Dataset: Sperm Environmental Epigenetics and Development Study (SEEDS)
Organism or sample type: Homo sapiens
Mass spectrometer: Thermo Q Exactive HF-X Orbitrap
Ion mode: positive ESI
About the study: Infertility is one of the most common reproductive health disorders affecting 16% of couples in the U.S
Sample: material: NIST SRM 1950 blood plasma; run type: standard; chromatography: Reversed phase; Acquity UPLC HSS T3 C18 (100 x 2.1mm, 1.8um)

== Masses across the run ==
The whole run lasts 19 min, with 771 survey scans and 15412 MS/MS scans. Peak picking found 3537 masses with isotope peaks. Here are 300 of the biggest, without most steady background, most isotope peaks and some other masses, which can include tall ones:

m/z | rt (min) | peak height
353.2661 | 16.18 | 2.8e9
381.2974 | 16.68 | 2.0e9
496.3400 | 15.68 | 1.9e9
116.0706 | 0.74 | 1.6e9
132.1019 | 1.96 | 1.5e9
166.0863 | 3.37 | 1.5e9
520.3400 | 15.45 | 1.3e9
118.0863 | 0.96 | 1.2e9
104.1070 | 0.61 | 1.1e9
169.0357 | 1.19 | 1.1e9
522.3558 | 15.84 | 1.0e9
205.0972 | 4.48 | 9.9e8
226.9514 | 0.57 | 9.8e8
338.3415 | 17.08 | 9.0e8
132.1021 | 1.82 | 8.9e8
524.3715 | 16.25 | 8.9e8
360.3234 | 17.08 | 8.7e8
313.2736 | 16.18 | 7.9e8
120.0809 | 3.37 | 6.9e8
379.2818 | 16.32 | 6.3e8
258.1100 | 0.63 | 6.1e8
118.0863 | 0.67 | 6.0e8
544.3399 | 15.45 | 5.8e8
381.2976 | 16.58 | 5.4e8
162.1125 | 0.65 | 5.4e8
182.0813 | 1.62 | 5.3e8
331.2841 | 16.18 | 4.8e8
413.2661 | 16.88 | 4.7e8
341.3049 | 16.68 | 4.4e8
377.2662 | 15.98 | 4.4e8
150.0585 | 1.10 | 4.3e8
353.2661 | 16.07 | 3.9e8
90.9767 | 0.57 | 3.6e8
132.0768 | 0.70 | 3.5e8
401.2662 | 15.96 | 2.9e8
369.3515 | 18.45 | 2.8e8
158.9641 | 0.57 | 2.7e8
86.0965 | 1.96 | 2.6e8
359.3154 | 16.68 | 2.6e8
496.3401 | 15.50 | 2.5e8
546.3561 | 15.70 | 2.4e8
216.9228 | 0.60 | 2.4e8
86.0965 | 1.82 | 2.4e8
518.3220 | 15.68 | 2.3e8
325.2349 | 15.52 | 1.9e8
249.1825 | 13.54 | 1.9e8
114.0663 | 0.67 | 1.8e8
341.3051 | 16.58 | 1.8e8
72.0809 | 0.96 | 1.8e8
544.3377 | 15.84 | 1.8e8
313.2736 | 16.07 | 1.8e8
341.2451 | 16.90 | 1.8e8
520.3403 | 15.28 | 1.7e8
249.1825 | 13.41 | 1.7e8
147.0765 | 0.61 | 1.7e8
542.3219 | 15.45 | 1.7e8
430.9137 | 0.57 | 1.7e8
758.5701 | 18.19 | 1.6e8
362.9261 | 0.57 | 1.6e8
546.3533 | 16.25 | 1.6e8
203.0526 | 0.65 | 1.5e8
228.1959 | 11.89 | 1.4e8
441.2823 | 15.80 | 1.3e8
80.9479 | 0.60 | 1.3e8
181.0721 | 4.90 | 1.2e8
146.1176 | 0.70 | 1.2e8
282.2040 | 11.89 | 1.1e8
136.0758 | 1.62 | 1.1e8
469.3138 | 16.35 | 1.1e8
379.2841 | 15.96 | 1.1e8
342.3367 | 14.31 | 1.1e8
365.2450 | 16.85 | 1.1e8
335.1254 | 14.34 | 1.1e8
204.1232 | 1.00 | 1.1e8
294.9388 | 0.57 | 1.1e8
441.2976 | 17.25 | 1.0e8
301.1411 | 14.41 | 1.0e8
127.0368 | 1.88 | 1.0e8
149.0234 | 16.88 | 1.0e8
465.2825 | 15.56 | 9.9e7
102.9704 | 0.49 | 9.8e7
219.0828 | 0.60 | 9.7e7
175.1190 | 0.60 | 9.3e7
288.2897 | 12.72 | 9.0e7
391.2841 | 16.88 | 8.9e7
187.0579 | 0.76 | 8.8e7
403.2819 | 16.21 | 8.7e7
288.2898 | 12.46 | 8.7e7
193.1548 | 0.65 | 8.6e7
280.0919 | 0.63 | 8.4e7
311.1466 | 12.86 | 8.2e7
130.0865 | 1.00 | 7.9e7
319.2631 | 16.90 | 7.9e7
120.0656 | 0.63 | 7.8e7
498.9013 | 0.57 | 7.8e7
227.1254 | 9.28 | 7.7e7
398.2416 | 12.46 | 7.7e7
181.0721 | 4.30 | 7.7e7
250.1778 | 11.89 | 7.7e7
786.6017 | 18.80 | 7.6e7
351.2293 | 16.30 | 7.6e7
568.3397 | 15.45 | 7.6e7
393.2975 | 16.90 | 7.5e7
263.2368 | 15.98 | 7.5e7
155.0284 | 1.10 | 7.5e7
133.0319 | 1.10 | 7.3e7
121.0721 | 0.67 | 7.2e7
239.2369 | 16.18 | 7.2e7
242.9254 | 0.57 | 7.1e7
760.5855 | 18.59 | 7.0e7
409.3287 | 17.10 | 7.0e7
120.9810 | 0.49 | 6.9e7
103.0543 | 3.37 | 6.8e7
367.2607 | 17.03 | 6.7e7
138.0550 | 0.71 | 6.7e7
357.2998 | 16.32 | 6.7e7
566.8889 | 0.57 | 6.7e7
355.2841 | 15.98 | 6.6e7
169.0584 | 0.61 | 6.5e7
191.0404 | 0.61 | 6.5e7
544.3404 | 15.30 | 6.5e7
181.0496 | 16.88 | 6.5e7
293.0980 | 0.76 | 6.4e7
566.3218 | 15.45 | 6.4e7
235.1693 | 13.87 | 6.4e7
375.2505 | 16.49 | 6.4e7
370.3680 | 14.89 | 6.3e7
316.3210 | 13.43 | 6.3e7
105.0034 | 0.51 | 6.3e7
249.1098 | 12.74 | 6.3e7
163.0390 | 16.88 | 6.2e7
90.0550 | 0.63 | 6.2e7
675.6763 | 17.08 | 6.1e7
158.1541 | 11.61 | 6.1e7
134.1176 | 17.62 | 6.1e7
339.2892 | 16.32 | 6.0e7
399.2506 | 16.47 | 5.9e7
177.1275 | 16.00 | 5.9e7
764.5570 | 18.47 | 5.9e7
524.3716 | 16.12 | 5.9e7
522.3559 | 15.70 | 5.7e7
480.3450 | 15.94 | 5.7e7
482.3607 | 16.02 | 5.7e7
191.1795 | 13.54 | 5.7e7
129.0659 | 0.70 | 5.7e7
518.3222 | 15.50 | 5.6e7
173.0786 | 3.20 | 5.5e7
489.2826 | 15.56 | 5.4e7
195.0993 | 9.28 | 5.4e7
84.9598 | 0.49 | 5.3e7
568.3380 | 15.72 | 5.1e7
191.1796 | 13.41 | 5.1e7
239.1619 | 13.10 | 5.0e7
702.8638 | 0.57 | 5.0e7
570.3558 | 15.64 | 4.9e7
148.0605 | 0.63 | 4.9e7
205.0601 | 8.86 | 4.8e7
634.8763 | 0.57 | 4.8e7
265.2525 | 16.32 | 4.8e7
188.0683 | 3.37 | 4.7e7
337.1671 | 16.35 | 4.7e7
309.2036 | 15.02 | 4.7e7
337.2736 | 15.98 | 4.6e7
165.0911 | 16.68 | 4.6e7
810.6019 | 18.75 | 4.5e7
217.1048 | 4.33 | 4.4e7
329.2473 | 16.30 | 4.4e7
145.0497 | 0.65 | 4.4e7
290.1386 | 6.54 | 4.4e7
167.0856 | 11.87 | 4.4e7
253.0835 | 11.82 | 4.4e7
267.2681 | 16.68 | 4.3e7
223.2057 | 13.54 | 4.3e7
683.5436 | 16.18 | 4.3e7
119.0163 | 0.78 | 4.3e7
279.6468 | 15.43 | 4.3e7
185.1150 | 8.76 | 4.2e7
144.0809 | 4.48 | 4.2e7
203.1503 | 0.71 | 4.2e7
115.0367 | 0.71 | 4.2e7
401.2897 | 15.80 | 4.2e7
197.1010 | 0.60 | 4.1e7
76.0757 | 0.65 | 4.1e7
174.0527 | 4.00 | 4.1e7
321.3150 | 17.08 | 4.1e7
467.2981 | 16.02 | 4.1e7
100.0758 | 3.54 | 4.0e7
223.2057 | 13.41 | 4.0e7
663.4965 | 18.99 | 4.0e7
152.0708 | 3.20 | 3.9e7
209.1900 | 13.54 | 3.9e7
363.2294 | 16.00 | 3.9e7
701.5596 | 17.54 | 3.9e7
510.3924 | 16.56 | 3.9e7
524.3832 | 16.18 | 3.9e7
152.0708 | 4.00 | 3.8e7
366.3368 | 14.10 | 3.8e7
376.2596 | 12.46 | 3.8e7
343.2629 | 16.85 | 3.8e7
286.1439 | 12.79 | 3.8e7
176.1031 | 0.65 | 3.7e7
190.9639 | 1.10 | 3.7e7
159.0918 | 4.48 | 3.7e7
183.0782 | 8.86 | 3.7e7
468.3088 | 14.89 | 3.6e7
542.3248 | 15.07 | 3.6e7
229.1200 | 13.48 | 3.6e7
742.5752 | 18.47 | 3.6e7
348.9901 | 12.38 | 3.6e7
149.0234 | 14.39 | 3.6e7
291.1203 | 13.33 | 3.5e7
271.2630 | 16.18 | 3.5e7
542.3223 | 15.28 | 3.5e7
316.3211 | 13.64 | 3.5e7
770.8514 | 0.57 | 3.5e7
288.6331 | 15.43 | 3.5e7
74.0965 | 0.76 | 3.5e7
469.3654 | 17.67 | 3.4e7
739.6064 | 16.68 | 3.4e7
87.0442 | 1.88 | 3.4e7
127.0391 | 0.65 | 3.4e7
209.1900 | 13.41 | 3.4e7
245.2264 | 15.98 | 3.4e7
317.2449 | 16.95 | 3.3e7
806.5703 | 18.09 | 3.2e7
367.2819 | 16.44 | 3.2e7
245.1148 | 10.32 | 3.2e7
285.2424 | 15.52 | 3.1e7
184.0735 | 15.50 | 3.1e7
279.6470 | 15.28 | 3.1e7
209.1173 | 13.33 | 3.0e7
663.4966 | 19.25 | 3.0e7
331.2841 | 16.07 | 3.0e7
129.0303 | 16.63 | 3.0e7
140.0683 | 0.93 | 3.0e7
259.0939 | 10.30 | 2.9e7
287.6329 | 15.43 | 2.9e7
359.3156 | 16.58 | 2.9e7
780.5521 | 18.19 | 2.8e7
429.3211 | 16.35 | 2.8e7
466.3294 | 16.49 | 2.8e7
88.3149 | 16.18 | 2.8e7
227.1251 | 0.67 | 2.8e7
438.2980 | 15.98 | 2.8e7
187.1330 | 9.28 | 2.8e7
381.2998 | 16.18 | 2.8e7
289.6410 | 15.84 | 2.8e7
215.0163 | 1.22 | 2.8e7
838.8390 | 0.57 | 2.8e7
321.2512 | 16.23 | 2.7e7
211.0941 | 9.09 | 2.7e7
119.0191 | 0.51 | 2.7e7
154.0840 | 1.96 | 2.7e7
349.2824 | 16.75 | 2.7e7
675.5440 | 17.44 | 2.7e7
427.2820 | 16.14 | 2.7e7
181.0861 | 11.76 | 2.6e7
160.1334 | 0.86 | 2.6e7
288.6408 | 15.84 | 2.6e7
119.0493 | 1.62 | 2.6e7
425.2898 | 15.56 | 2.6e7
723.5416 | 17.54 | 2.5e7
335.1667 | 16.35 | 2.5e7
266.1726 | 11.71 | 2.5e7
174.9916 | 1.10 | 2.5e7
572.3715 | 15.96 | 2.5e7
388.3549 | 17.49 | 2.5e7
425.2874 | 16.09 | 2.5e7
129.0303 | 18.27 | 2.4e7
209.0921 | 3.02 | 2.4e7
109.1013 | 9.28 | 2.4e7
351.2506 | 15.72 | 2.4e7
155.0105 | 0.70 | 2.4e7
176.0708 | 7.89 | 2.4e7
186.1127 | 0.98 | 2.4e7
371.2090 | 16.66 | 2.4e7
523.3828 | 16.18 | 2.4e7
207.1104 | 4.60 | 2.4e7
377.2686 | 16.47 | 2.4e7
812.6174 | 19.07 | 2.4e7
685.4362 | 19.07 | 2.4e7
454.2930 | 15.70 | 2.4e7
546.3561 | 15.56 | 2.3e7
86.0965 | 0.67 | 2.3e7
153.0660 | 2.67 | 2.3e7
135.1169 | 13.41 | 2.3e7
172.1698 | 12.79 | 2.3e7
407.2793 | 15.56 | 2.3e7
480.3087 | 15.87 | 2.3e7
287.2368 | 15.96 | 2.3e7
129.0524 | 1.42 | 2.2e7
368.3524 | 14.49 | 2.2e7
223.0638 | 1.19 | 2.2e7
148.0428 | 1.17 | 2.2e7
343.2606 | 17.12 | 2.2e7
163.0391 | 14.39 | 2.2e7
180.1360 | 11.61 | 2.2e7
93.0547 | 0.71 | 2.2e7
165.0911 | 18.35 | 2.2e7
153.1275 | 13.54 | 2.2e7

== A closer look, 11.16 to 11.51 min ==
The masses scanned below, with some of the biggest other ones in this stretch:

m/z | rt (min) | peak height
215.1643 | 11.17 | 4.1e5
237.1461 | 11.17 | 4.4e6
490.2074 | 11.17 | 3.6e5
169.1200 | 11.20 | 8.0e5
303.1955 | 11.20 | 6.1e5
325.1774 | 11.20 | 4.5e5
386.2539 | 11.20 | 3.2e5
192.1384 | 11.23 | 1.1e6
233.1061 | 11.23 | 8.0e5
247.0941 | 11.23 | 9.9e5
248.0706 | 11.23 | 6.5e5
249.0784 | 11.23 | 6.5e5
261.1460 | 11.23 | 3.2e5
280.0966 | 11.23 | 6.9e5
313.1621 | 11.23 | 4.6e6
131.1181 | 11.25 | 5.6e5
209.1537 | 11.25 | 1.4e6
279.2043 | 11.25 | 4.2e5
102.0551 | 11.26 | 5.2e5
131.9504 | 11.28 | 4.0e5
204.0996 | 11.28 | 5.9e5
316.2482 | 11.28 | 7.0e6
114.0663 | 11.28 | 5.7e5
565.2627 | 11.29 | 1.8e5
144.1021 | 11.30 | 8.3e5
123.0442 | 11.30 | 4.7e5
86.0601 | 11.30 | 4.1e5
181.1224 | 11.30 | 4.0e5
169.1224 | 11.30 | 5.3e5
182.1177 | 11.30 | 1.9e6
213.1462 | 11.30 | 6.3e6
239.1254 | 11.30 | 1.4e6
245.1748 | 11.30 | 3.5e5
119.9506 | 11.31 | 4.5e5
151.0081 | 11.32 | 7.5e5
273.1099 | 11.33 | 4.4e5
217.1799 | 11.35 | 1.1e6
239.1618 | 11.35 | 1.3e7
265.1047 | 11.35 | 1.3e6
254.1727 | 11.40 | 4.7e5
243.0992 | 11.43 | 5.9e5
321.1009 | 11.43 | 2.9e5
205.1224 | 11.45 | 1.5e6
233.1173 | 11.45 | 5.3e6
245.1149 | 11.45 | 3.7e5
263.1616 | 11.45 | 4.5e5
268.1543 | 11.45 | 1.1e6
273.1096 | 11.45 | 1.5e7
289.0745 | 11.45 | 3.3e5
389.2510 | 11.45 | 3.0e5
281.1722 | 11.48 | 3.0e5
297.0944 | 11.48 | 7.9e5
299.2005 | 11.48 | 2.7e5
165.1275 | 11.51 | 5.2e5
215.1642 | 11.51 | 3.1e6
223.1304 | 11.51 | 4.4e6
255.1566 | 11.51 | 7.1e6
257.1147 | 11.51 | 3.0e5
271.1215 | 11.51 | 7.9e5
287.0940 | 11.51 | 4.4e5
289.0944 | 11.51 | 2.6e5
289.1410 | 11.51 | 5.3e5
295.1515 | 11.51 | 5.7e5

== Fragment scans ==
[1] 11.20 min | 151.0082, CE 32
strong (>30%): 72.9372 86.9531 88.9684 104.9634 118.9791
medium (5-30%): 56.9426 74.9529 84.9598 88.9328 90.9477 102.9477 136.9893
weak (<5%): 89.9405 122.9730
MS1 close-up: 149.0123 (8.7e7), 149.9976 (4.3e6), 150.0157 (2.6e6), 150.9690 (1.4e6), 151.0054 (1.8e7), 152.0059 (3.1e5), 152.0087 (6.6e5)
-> Likely inorganic or metal-containing ion.

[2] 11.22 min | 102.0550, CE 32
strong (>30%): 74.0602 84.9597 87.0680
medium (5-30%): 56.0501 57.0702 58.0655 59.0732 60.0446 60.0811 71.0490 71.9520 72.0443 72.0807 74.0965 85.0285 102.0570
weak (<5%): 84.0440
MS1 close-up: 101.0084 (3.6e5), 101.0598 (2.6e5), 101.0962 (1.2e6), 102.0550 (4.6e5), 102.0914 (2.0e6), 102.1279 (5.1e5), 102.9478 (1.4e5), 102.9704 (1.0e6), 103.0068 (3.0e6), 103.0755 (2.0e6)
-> Ion C4H8NO2+, likely [M+H]+ of C4H7NO2; structure open. The spectrum may be mixed.

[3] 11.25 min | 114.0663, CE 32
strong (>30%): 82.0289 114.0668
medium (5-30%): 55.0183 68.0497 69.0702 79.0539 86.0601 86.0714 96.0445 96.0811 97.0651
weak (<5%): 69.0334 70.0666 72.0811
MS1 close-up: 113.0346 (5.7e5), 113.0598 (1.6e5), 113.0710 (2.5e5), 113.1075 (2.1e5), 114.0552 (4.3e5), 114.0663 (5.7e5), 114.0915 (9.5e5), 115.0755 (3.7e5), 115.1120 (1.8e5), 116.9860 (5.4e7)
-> Composition C4H8N3O+; not identified further. The spectrum may be mixed.

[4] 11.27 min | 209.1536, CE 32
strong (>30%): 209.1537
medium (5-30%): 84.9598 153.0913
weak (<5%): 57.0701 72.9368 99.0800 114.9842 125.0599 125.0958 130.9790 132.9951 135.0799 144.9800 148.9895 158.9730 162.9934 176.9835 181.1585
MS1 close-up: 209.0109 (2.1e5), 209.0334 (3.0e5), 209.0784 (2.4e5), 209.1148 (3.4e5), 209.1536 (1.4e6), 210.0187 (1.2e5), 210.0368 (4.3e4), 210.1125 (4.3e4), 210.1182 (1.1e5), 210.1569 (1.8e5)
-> Ion C13H21O2+, likely [M+H]+ of C13H20O2; structure open.
Annotated peaks:
- 57.0701: C4H9+ (C9H12O2 lost)
- 99.0800: C6H11O+ (C7H10O lost)
- 125.0599: C7H9O2+ (C6H12 lost)
- 125.0958: C8H13O+ (C5H8O lost)
- 135.0799: C9H11O+ (C4H10O lost)
- 153.0913: C9H13O2+ (C4H8 lost)
- 181.1585: C12H21O+ (CO lost)
- 209.1537: precursor

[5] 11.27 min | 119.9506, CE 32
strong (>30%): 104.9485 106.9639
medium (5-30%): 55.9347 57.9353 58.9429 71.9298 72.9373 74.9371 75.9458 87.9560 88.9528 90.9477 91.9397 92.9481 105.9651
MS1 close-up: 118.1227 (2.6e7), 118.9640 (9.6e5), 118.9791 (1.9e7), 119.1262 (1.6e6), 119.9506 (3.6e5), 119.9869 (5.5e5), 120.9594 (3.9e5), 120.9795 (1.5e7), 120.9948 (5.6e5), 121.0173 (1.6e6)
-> Likely inorganic or metal-containing ion. The spectrum may be mixed.

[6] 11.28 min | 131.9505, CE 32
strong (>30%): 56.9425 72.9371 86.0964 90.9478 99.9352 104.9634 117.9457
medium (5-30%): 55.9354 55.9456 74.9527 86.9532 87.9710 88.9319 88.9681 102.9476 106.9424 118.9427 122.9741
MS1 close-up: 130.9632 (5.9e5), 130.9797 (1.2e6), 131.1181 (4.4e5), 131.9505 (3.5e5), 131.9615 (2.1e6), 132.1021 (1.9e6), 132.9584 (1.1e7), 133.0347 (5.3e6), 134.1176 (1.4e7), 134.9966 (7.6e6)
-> Likely inorganic or metal-containing ion. The spectrum may be mixed.

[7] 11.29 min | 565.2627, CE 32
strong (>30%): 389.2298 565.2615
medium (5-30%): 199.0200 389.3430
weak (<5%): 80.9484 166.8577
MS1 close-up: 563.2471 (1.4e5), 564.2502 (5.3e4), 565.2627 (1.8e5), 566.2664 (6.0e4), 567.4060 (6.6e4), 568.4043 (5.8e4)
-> Ion formula probably C27H42NaO11+. A better scan would help confirm this.
Structure candidates for C27H42O11 [M+Na]+, most likely first:
- CC12CCC(O)CC1CCC1C2C(O)CC2(C)C1CCC2(O)C(=O)COC1OC(C(=O)O)C(O)C(O)C1O 26%
- none of these 74%
Annotated peaks:
- 389.2298: C21H34NaO5+ (C6H8O6 lost)
- 565.2615: precursor

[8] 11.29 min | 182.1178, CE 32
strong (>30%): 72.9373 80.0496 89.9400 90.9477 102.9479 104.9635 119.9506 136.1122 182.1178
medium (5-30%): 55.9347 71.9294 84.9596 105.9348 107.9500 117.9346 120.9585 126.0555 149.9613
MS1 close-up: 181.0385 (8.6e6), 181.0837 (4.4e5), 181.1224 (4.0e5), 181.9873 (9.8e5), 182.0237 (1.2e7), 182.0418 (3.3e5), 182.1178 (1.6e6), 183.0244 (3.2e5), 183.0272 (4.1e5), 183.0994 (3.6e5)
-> Ion formula probably C10H16NO2+. Some main peaks are unassigned, so the spectrum may be mixed. The spectrum may be mixed.

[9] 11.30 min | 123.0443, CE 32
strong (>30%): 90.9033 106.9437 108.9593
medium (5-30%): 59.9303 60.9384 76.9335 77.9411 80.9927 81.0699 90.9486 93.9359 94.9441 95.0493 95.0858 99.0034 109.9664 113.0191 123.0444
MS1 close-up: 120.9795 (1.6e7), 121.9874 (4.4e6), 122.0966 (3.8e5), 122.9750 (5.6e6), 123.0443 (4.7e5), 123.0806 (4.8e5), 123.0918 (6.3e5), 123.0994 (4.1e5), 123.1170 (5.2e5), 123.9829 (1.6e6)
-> Ion formula probably C7H7O2+. May be an in-source fragment. Some main peaks are unassigned, so the spectrum may be mixed. The spectrum may be mixed.

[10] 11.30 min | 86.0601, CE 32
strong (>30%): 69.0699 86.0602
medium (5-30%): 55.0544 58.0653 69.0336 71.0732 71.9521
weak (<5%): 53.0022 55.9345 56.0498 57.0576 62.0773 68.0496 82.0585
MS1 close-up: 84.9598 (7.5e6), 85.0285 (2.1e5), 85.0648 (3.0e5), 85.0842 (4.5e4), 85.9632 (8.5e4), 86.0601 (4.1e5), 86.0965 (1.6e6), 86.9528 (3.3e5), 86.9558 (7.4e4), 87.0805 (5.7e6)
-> Composition C4H8NO+; not identified further. May be an in-source fragment. The spectrum may be mixed.

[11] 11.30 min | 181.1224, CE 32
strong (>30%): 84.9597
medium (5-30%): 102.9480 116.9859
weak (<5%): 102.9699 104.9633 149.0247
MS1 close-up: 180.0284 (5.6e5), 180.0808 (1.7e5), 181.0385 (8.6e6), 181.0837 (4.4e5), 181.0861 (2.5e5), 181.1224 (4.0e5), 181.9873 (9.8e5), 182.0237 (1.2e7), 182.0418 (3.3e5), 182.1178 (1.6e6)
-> Ion formula probably C11H17O2+. The call may need more than this one scan. Some main peaks are unassigned, so the spectrum may be mixed. The spectrum may be mixed.

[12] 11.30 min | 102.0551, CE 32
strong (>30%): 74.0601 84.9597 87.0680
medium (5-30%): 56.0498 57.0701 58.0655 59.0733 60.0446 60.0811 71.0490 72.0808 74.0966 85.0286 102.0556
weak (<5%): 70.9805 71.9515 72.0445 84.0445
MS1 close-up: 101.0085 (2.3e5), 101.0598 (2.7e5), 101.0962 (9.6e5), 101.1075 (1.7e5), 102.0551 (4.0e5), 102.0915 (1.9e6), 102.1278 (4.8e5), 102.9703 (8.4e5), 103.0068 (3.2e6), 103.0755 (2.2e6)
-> Ion C4H8NO2+, likely [M+H]+ of C4H7NO2; structure open. The spectrum may be mixed.

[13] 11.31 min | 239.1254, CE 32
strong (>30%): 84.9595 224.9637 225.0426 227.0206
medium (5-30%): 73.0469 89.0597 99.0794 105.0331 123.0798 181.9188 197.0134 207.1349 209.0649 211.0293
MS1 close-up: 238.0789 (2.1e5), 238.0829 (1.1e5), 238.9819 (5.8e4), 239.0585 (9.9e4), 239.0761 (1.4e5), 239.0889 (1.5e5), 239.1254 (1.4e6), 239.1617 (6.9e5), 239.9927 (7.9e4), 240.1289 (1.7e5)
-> Likely siloxane background ion.

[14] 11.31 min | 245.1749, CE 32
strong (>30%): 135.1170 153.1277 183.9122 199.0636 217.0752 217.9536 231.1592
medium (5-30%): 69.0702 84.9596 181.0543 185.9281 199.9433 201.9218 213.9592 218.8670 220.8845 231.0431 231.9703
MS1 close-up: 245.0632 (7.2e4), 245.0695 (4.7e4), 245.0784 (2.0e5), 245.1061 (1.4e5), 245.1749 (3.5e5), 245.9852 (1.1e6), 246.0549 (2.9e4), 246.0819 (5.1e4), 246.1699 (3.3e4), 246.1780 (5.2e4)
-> Ion C13H25O4+, likely [M+H]+ of C13H24O4; structure open. Some main peaks are unassigned, so the spectrum may be mixed. The spectrum may be mixed.

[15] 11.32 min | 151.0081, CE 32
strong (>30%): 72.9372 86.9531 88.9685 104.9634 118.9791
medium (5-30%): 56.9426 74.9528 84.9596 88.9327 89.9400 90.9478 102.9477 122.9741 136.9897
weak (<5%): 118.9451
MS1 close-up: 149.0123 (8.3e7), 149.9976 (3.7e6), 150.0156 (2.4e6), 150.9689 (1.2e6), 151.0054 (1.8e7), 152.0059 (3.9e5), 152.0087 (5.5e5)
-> Likely inorganic or metal-containing ion.

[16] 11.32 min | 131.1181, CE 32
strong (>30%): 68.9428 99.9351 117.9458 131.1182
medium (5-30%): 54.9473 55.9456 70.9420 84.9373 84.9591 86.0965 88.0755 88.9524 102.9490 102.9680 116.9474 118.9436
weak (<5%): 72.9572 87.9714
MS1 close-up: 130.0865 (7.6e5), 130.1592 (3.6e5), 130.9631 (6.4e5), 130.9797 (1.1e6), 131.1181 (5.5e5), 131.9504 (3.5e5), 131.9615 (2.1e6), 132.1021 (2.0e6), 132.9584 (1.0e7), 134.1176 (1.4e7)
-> Likely inorganic or metal-containing ion. The spectrum may be mixed.

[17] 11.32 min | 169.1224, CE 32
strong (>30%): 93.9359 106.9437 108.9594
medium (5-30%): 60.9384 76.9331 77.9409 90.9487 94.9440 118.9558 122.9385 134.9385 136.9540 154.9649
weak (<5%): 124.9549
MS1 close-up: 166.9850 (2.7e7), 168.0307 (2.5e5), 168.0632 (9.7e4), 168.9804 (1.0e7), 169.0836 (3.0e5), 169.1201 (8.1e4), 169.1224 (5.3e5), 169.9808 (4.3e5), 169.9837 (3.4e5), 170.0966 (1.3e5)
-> Ion C10H17O2+, likely [M+H]+ of C10H16O2; structure open. Some main peaks are unassigned, so the spectrum may be mixed. The spectrum may be mixed.

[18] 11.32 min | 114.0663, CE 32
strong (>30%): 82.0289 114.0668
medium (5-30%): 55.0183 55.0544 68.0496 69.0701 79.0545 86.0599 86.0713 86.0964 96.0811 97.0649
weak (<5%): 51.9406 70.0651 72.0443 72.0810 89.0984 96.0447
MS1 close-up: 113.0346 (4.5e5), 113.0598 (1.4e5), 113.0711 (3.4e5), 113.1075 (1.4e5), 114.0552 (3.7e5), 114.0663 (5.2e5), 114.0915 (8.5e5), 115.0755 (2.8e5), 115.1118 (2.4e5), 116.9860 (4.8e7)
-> Composition C4H8N3O+; not identified further. The spectrum may be mixed.

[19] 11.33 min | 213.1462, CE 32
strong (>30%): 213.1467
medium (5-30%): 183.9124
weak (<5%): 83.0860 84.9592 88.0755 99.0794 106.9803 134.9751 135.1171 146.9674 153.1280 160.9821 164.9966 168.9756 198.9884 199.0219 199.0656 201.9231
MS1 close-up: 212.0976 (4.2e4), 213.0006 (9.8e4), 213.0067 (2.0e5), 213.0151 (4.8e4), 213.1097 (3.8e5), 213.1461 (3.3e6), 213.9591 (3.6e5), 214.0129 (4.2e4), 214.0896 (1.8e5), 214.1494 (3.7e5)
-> Formula: undetermined. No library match.

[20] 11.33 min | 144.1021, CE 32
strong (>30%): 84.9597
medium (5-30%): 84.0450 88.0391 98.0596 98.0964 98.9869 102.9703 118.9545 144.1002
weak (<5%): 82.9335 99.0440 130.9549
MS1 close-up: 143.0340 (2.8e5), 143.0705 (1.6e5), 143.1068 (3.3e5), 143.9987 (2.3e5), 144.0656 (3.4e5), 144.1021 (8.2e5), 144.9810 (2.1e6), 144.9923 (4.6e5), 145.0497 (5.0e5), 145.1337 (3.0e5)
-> Composition C7H14NO2+; not identified further. Some main peaks are unassigned, so the spectrum may be mixed.

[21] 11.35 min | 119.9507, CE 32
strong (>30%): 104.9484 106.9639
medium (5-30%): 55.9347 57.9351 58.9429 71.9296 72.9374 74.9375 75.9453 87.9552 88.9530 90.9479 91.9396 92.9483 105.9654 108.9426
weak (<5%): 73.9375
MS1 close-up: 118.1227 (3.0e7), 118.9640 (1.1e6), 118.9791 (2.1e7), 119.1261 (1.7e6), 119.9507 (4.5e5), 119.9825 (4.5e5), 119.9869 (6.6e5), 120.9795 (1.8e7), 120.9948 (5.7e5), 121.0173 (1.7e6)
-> Likely inorganic or metal-containing ion. The spectrum may be mixed.

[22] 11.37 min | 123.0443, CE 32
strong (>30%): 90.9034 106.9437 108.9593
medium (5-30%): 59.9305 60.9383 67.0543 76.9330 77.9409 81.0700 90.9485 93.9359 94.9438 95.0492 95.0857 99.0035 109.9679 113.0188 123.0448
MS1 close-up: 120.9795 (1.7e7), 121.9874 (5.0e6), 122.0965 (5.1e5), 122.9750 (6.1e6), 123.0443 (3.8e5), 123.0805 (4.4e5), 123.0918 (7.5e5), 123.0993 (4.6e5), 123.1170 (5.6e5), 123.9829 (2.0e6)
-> Ion formula probably C7H7O2+. The call may need more than this one scan. Some main peaks are unassigned, so the spectrum may be mixed. The spectrum may be mixed.

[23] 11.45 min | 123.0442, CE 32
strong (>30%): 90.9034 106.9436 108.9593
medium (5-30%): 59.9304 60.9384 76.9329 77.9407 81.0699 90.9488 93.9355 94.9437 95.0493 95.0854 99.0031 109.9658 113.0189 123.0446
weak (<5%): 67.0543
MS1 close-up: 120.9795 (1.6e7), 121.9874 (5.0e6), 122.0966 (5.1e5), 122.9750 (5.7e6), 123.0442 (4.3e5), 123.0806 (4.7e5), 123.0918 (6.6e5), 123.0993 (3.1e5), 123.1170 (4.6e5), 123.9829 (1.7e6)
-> Ion formula probably C7H7O2+. May be an in-source fragment. Some main peaks are unassigned, so the spectrum may be mixed. The spectrum may be mixed.

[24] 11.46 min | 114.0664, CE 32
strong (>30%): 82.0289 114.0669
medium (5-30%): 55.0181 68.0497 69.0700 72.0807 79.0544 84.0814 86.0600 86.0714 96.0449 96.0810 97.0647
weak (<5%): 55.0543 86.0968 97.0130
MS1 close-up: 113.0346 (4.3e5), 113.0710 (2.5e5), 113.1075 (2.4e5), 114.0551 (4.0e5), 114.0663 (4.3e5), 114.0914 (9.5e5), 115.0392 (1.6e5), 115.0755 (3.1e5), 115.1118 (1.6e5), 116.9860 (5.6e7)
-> Composition C4H8N3O+; not identified further. The spectrum may be mixed.

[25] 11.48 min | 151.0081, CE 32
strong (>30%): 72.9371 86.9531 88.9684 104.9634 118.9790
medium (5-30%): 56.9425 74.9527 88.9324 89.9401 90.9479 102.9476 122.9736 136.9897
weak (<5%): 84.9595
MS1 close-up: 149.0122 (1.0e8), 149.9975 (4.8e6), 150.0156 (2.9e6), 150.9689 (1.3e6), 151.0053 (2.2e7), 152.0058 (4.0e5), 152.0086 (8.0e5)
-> Likely inorganic or metal-containing ion.

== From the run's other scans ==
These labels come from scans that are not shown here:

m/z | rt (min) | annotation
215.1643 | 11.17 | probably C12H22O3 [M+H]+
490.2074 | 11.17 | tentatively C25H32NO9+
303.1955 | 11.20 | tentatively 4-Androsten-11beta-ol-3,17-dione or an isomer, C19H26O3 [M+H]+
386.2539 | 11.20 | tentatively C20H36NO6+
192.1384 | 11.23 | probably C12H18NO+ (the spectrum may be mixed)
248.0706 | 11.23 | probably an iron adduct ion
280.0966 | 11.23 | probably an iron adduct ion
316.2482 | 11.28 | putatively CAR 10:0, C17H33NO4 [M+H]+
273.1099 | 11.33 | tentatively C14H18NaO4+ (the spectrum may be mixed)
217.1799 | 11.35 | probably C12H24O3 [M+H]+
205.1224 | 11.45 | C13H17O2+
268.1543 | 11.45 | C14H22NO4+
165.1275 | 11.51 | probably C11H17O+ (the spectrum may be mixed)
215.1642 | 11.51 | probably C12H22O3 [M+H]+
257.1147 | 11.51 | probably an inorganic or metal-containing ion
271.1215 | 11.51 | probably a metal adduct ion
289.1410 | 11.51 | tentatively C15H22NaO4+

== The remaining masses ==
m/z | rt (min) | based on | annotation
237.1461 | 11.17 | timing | probably [M+Na]+ of the molecule that gives 215.1643 (C12H22O3)
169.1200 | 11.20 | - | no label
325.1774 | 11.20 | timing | probably [M+Na]+ of the molecule that gives 303.1955 (tentatively 4-Androsten-11beta-ol-3,17-dione or an isomer)
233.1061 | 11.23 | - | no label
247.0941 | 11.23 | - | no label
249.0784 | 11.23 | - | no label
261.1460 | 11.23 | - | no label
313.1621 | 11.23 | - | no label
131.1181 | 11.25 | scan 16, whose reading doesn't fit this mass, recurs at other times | no label (perhaps background, or a peak's tail)
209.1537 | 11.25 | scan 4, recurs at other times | probably C13H20O2 [M+H]+ (perhaps background, or a peak's tail)
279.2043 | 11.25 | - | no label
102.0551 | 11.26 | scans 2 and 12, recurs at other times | probably C4H7NO2 [M+H]+ (the spectrum may be mixed) (perhaps background, or a peak's tail)
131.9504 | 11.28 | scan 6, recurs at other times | probably an inorganic or metal-containing ion (perhaps background, or a peak's tail)
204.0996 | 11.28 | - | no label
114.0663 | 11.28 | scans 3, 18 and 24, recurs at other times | probably C4H8N3O+ (the spectrum may be mixed) (perhaps background, or a peak's tail)
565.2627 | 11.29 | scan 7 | tentatively C27H42NaO11+
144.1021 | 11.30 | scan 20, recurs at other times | probably C7H14NO2+ (the spectrum may be mixed) (perhaps background, or a peak's tail)
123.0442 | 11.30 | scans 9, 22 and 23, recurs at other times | tentatively C7H7O2+ (the spectrum may be mixed) (perhaps background, or a peak's tail)
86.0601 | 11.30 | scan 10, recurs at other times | probably C4H8NO+ (the spectrum may be mixed) (perhaps background, or a peak's tail)
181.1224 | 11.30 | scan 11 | tentatively C11H17O2+ (the spectrum may be mixed)
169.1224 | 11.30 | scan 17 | probably C10H16O2 [M+H]+ (the spectrum may be mixed)
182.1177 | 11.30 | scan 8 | tentatively C10H16NO2+ (the spectrum may be mixed)
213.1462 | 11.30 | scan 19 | no label
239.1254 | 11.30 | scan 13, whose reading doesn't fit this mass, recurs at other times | no label (perhaps background, or a peak's tail)
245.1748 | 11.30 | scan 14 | probably C13H24O4 [M+H]+ (the spectrum may be mixed)
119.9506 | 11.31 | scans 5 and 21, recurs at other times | probably an inorganic or metal-containing ion (perhaps background, or a peak's tail)
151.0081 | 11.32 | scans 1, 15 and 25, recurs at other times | probably an inorganic or metal-containing ion (perhaps background, or a peak's tail)
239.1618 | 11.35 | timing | probably [M+Na]+ of the molecule that gives 217.1799 (C12H24O3)
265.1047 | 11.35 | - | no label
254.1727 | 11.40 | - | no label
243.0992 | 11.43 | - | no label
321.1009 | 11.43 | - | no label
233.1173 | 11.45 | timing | probably [M+H-H2O]+ of the molecule that gives 268.1543 (C14H18O4)
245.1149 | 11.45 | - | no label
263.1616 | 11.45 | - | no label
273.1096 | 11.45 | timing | probably [M+Na]+ of the molecule that gives 268.1543 (C14H18O4)
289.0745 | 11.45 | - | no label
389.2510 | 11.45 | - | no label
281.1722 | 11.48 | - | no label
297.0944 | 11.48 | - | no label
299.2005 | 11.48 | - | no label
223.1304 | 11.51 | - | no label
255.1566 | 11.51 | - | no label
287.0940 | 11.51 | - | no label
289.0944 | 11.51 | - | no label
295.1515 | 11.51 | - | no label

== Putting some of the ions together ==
- At 11.17 min, 2 masses probably come from one molecule, C12H22O3: 215.1643 [M+H]+ and 237.1461 [M+Na]+.
- At 11.20 min, 2 masses probably come from one molecule, tentatively 4-Androsten-11beta-ol-3,17-dione or an isomer (C19H26O3): 303.1955 [M+H]+ and 325.1774 [M+Na]+.
- At 11.35 min, 2 masses probably come from one molecule, C12H24O3: 217.1799 [M+H]+ and 239.1618 [M+Na]+.
- At 11.45 min, 3 masses probably come from one molecule, C14H18O4: 268.1543 [M+NH4]+, 273.1096 [M+Na]+ and 233.1173 [M+H-H2O]+.